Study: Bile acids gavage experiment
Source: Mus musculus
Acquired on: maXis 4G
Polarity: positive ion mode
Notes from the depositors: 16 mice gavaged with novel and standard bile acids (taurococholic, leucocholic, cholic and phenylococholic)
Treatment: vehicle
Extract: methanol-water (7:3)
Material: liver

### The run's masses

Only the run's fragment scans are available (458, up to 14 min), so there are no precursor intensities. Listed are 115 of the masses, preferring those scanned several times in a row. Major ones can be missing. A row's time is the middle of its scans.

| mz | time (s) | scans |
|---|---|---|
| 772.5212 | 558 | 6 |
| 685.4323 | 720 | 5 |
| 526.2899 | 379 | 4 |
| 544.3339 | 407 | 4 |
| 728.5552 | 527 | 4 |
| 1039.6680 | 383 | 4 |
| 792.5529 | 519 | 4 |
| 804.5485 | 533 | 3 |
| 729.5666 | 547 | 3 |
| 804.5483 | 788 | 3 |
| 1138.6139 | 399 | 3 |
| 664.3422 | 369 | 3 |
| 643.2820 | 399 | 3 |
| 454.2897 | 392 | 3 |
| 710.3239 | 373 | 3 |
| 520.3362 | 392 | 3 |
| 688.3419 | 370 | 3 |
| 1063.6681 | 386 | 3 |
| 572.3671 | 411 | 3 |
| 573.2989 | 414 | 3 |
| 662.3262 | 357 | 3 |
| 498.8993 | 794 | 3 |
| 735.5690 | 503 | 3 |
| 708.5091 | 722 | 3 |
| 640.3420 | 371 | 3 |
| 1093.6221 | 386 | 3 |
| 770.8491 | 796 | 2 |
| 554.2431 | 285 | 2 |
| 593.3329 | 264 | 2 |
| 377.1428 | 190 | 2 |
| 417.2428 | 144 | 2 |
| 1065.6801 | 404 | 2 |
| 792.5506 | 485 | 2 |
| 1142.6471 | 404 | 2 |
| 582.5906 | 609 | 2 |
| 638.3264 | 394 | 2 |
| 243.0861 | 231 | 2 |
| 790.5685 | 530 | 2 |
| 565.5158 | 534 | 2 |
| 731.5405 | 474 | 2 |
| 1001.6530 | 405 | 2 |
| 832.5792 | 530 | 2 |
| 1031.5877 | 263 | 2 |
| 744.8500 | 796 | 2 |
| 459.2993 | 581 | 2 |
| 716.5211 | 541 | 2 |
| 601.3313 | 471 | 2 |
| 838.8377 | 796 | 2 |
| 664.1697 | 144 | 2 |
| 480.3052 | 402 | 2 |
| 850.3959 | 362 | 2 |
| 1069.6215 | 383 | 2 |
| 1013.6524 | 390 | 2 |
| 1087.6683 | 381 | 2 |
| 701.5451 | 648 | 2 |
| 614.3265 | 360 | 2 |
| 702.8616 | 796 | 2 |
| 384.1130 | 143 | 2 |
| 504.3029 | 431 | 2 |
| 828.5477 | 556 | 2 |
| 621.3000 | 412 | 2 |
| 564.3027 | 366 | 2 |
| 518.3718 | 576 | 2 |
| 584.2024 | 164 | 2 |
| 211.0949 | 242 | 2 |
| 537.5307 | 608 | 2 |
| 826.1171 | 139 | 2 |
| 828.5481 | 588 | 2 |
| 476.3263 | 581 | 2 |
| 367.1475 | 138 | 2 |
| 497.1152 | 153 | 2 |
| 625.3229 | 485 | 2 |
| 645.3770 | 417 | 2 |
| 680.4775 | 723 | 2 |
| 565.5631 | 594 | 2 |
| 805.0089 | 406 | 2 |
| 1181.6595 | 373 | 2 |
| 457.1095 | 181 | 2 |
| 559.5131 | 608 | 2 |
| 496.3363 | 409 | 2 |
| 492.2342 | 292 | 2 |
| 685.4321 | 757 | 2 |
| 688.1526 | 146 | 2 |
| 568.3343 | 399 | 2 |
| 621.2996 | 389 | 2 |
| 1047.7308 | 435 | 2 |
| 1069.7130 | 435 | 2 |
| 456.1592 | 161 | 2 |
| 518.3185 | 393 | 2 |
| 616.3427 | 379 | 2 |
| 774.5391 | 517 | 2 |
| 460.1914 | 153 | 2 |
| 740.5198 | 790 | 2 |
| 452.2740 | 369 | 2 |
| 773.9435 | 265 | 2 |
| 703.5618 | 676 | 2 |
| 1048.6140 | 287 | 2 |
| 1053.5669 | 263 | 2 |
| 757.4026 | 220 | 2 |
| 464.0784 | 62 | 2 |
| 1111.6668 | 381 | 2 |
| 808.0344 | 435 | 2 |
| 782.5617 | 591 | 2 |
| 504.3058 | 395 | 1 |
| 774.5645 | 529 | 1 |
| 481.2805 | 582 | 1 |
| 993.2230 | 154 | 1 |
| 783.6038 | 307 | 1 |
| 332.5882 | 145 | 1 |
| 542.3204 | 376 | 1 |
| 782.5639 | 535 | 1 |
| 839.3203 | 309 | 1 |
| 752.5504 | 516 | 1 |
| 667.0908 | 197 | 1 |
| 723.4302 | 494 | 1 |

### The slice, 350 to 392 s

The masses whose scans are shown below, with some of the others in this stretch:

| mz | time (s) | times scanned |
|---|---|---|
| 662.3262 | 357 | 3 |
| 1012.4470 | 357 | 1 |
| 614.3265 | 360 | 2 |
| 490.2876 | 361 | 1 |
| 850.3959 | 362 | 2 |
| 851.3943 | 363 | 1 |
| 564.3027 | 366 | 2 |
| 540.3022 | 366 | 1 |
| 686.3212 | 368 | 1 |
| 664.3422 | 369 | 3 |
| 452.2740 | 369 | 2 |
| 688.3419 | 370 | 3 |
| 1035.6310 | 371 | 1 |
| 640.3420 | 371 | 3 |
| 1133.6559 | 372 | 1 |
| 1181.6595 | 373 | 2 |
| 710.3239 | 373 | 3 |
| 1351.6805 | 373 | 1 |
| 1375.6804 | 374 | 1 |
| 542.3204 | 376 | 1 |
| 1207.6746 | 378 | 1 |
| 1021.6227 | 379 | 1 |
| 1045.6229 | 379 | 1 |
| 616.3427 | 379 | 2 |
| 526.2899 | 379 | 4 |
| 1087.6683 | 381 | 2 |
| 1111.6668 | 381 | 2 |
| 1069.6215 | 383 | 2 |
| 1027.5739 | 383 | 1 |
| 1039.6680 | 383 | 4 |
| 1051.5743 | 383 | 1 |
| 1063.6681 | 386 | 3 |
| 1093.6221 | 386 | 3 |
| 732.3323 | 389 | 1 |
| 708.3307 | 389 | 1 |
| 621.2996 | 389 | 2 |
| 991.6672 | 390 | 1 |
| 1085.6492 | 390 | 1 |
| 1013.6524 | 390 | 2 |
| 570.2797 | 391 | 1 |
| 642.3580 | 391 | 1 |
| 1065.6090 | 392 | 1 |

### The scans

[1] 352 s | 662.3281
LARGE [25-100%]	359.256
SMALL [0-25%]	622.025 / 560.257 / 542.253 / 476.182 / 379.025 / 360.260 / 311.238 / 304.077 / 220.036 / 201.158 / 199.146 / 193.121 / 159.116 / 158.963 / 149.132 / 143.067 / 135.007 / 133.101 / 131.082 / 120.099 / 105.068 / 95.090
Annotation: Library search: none. Formula: undetermined. Small ions: 149.132 C11H17+, 133.101 C10H13+, 131.082 C5H11N2O2+.

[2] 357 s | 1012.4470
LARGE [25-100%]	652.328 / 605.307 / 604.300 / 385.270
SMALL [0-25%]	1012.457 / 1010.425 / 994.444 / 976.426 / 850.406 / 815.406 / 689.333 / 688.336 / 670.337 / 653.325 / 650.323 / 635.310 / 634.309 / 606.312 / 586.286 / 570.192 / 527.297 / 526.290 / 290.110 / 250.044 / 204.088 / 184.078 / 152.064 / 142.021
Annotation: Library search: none. Formula: undetermined. Losses from the precursor: H2O to 994.444, C6H10O5 to 850.406.

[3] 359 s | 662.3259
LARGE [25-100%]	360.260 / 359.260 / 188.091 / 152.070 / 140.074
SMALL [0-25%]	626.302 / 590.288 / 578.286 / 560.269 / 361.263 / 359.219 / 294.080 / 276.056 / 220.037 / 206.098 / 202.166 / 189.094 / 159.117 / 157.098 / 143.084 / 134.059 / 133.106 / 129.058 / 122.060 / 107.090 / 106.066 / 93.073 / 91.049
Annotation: Ion formula probably C31H53NO12P+. Confidence 0.67.
Structure candidates for C31H52NO12P [M+H]+, most likely first: CCC=CCC=CCC=CCC=CCC=CCCCC(=O)OCC(O)COP(=O)(O)OCCNCC1(O)OCC(O)C(O)C1O (in silico) (0.11) | CCC=CCC=CCC=CCC=CCC=CCCCC(=O)OC(CO)COP(=O)(O)OCCNCC1(O)OCC(O)C(O)C1O (in silico) (0.05) | not listed (0.84)
Fragment ions: 106.066 C7H8N+ | 122.060 C7H8NO+ | 134.059 C8H8NO+ | 152.070 C8H10NO2+ | 159.117 C12H15+ | 188.091 C8H14NO4+ | 206.098 C15H12N+ | 220.037 C7H11NO5P+ | 359.219 C15H36O7P+ | 359.260 C23H35O3+ | 590.288 C31H45NO8P+

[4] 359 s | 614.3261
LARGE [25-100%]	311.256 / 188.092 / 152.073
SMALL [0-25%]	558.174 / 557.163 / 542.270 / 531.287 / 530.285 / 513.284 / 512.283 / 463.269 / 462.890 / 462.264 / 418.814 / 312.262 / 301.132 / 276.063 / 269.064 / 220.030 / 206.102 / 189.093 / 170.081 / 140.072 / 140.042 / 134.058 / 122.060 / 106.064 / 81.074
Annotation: Likely formula C27H52NO12P ([M+H]+, ion C27H53NO12P+).

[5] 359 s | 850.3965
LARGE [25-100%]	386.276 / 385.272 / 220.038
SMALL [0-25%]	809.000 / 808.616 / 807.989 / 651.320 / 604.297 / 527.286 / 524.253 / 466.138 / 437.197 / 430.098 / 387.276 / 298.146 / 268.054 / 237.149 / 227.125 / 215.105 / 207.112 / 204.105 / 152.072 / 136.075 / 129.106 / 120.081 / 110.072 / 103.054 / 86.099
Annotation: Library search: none. Formula: undetermined. Small ions: 120.081 C8H10N+, 103.054 C8H7+.

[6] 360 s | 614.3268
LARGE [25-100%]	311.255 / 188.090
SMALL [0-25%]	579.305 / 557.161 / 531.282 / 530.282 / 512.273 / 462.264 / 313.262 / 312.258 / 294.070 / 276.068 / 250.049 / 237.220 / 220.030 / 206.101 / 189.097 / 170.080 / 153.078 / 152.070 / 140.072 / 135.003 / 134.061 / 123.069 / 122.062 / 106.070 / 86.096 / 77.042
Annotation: The ion is C27H53NO12P+. This scan alone may not settle the call. Some main peaks are unassigned, so the spectrum may be mixed.

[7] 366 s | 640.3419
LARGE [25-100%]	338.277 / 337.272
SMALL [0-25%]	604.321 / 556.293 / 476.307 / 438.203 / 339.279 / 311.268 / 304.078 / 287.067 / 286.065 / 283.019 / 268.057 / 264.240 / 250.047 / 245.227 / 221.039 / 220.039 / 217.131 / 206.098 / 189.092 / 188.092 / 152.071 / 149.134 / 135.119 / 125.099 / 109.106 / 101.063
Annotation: The ion is C29H55NO12P+. This scan alone may not settle the call.

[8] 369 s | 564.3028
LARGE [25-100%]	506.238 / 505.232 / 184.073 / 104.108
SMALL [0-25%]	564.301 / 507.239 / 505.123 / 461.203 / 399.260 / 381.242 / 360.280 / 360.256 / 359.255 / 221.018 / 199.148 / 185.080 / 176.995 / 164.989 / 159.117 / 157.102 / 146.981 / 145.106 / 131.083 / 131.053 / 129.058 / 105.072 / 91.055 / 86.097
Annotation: Likely the lipid LPC 20:5 (C28H48NO7P, [M+Na]+). Confidence 0.72.
Fragment ions: 104.108 C5H14NO+ | 146.981 C2H5NaO4P+ | 359.255 C21H36NaO3+ | 505.232 C25H39NaO7P+ | 564.301 C28H48NNaO7P+ (precursor)

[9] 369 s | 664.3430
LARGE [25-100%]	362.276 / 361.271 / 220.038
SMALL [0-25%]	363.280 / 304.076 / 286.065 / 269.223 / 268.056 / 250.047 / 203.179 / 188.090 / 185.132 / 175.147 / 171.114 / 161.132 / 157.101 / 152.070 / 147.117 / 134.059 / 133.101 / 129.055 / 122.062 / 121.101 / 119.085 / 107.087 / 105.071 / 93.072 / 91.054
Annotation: Ion formula probably C31H55NO12P+. This scan alone may not settle the call.

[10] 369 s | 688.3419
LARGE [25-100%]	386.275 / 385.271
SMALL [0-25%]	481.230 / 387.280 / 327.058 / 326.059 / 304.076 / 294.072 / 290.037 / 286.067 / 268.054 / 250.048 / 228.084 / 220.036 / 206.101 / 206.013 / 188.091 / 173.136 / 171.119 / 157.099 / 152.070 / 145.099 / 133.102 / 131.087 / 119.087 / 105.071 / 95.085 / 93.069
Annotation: Ion formula probably C33H55NO12P+. Confidence 0.66.
Structure candidates for C33H54NO12P [M+H]+, most likely first: CCC=CCC=CCC=CCC=CCC=CCC=CCCC(=O)OC(CO)COP(=O)(O)OCCNCC1(O)OCC(O)C(O)C1O (0.33) | CCC=CCC=CCC=CCC=CCC=CCC=CCCC(=O)OCC(O)COP(=O)(O)OCCNCC1(O)OCC(O)C(O)C1O (0.14) | not listed (0.53)
Fragment ions: 152.070 C8H10NO2+ | 188.091 C8H14NO4+ | 220.036 C7H11NO5P+ | 385.271 C18H42O6P+

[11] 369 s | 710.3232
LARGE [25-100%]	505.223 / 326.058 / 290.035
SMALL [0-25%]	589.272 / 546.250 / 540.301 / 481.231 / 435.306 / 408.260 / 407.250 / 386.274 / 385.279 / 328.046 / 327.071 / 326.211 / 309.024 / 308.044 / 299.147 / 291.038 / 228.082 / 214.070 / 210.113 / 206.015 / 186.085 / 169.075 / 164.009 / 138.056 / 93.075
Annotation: Likely formula C33H54NO12P ([M+Na]+, ion C33H54NNaO12P+). This ion alone may not settle the call. Confidence 0.75.
Fragment ions: 164.009 C2H8NNaO4P+ | 210.113 C11H16NO3+ | 214.070 C7H13NNaO5+ | 228.082 C17H10N+ | 299.147 C13H24NaO6+ | 328.046 C16H10NO7+ | 408.260 C19H38NO8+

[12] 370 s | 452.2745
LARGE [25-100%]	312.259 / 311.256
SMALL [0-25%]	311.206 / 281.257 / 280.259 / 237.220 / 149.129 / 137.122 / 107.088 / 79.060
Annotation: The ion is C21H43NO7P+. This scan alone may not settle the call.

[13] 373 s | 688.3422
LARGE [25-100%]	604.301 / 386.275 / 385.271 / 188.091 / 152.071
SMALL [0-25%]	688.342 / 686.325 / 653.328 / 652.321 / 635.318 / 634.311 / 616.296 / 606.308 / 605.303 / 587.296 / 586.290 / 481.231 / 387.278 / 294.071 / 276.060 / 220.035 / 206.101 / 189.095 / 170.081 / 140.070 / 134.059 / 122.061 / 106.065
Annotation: Appears at about the same time as scan 11, and the two masses fit one molecule, C33H54NO12P, as [M+Na]+ there and [M+H]+ here. Tentatively CCC=CCC=CCC=CCC=CCC=CCC=CCCC(=O)OC(CO)COP(=O)(O)OCCNCC1(O)OCC(O)C(O)C1O or a related isomer (C33H54NO12P, [M+H]+). Confidence 0.51.
Structure candidates for C33H54NO12P [M+H]+, most likely first: CCC=CCC=CCC=CCC=CCC=CCC=CCCC(=O)OC(CO)COP(=O)(O)OCCNCC1(O)OCC(O)C(O)C1O (0.37) | CCC=CCC=CCC=CCC=CCC=CCC=CCCC(=O)OCC(O)COP(=O)(O)OCCNCC1(O)OCC(O)C(O)C1O (0.33) | not listed (0.30)
Fragment ions: 106.065 C7H8N+ | 122.061 C7H8NO+ | 152.071 C8H10NO2+ | 170.081 C8H12NO3+ | 385.271 C18H42O6P+ | 604.301 C29H49O11P+• | 688.342 C33H55NO12P+ (precursor)

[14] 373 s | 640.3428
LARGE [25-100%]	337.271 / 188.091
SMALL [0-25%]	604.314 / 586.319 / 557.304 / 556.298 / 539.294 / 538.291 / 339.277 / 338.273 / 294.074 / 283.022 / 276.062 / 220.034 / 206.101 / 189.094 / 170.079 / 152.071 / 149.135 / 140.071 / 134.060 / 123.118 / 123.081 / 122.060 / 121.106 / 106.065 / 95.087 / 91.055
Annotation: Likely formula C29H54NO12P ([M+H]+, ion C29H55NO12P+). Confidence 0.95.
Structure candidates for C29H54NO12P [M+H]+, most likely first: CCCCCC=CCC=CCCCCCCCC(=O)OCC(O)COP(=O)(O)OCCNCC1(O)OCC(O)C(O)C1O (0.44) | CCCCCC=CCC=CCCCCCCCC(=O)OC(CO)COP(=O)(O)OCCNCC1(O)OCC(O)C(O)C1O (0.27) | Hexosyl LPE 18:2, CCCCCC=CCC=CCCCCCCCC(=O)OC(CO)COP(=O)(O)OCCNC1OC(CO)C(O)C(O)C1O (0.06) | not listed (0.23)
Fragment ions: 91.055 C7H7+ | 122.060 C7H8NO+ | 134.060 C8H8NO+ | 140.071 C7H10NO2+ | 152.071 C8H10NO2+ | 188.091 C8H14NO4+ | 294.074 C10H17NO7P+

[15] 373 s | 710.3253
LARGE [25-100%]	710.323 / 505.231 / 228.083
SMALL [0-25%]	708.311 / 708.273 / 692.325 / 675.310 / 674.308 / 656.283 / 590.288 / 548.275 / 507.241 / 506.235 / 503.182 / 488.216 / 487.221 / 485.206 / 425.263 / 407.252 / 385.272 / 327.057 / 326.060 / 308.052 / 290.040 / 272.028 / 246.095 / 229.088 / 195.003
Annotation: Appears at about the same time as scan 13, and together they fit one molecule, C33H54NO12P, as [M+H]+ there and [M+Na]+ here. So this ion is probably C33H54NNaO12P+.

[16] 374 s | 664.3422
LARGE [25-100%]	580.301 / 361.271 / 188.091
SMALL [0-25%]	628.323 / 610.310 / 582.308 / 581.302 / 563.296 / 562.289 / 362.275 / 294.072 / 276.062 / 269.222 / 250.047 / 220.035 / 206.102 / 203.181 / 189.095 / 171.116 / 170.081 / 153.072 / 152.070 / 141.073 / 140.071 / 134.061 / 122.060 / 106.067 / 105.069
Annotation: Likely formula C31H54NO12P ([M+H]+, ion C31H55NO12P+).

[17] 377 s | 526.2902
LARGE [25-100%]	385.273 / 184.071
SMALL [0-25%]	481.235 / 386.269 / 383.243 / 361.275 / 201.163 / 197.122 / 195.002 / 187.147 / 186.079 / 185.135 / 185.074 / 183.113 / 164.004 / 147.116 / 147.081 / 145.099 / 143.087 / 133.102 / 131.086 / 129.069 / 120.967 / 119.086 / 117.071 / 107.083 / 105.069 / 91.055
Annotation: The ion is C27H45NO7P+.

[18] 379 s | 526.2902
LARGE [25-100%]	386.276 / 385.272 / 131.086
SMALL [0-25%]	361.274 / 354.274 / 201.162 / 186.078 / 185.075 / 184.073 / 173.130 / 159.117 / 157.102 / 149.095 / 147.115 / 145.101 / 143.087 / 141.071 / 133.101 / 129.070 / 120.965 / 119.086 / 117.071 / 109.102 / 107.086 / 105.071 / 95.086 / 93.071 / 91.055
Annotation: The ion is C27H45NO7P+. Confidence 1.00.
Fragment ions: 91.055 C7H7+ | 93.071 C7H9+ | 95.086 C7H11+ | 107.086 C8H11+ | 109.102 C8H13+ | 117.071 C9H9+ | 119.086 C9H11+ | 129.070 C10H9+ | 131.086 C10H11+ | 133.101 C10H13+ | 141.071 C11H9+ | 145.101 C11H13+ | 157.102 C12H13+ | 159.117 C12H15+ | 361.274 C23H37O3+

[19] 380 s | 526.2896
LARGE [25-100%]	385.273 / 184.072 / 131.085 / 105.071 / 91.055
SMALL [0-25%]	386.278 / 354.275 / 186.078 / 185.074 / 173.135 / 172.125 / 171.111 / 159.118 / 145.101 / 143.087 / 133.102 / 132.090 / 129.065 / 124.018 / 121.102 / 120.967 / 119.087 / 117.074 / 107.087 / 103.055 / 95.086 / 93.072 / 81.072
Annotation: The ion is C27H45NO7P+.

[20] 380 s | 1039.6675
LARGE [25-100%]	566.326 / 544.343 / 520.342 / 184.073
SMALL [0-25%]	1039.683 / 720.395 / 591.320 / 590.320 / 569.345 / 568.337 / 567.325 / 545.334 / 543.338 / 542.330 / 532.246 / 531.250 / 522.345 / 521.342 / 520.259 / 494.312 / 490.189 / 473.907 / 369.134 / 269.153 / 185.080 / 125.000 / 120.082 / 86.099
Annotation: Ion formula probably C52H101N2O14P2+. Some main peaks are unassigned, so the spectrum may be mixed.

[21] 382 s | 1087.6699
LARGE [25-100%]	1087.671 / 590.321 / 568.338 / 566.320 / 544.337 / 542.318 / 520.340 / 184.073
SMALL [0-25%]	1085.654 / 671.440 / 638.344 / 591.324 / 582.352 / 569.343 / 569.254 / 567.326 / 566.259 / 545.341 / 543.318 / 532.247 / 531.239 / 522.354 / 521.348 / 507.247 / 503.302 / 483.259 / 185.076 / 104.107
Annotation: The ion is C56H101N2O14P2+. This scan alone may not settle the call. Some main peaks are unassigned, so the spectrum may be mixed.

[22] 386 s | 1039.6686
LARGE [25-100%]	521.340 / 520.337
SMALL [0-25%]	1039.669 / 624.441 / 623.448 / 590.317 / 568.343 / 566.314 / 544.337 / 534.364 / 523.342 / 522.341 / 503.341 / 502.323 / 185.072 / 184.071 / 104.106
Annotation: Ion formula probably C52H101N2O14P2+. Some main peaks are unassigned, so the spectrum may be mixed.

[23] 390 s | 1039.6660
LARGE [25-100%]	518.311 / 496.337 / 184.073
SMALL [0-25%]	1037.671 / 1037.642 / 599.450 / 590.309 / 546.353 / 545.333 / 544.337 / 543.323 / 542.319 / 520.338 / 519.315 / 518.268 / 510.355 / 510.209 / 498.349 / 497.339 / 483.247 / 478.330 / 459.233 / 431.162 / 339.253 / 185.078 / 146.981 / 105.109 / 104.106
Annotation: Ion formula probably C52H101N2O14P2+. This scan alone may not settle the call. Confidence 0.85.
Fragment ions: 104.106 C5H14NO+

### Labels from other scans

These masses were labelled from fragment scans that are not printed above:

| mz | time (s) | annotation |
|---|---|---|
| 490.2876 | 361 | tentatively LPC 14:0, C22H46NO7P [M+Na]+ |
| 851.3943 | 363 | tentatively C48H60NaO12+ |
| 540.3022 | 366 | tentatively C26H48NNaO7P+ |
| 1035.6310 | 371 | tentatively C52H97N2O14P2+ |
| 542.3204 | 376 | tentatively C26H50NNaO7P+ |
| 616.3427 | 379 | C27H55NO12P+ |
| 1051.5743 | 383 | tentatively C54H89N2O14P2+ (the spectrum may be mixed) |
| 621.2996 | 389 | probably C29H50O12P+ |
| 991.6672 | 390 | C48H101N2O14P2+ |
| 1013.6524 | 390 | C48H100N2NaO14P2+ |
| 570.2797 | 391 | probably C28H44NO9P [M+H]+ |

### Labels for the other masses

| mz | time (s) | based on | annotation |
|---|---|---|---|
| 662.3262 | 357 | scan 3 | tentatively C31H53NO12P+ |
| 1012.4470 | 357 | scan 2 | no label |
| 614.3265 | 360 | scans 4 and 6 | probably C27H52NO12P [M+H]+ |
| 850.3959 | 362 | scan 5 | no label |
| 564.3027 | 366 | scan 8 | likely LPC 20:5, C28H48NO7P [M+Na]+ |
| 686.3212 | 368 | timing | probably [M+Na]+ of the molecule that gives 664.3422 (C31H54NO12P) |
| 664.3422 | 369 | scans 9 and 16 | probably C31H54NO12P [M+H]+ |
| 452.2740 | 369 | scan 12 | probably C21H43NO7P+ |
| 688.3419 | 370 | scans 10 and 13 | tentatively CCC=CCC=CCC=CCC=CCC=CCC=CCCC(=O)OC(CO)COP(=O)(O)OCCNCC1(O)OCC(O)C(O)C1O or an isomer, C33H54NO12P [M+H]+ |
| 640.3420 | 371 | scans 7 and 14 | probably C29H54NO12P [M+H]+ |
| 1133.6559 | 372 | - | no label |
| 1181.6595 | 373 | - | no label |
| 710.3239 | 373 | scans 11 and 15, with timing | probably [M+Na]+ of the molecule that gives 688.3419 (C33H54NO12P) |
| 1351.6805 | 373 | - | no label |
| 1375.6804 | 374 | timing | probably [2M+H]+ of the molecule that gives 688.3419 (C33H54NO12P) |
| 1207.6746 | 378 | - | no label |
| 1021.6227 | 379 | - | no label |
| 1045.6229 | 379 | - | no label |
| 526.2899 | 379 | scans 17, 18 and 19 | probably C27H45NO7P+ |
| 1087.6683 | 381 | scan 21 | probably C56H101N2O14P2+ (the spectrum may be mixed) |
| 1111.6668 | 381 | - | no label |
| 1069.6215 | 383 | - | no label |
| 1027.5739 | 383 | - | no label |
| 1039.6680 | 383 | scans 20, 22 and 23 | tentatively C52H101N2O14P2+ (the spectrum may be mixed) |
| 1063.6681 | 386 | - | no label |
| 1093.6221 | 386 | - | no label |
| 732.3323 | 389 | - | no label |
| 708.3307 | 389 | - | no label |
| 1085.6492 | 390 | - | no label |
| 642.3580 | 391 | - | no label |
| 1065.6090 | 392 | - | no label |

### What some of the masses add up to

- At 369 s, 2 masses probably come from one molecule, C31H54NO12P: 664.3422 [M+H]+ and 686.3212 [M+Na]+.
- At 370 s, 3 masses probably come from one molecule, tentatively CCC=CCC=CCC=CCC=CCC=CCC=CCCC(=O)OC(CO)COP(=O)(O)OCCNCC1(O)OCC(O)C(O)C1O or an isomer (C33H54NO12P): 688.3419 [M+H]+, 710.3239 [M+Na]+ and 1375.6804 [2M+H]+.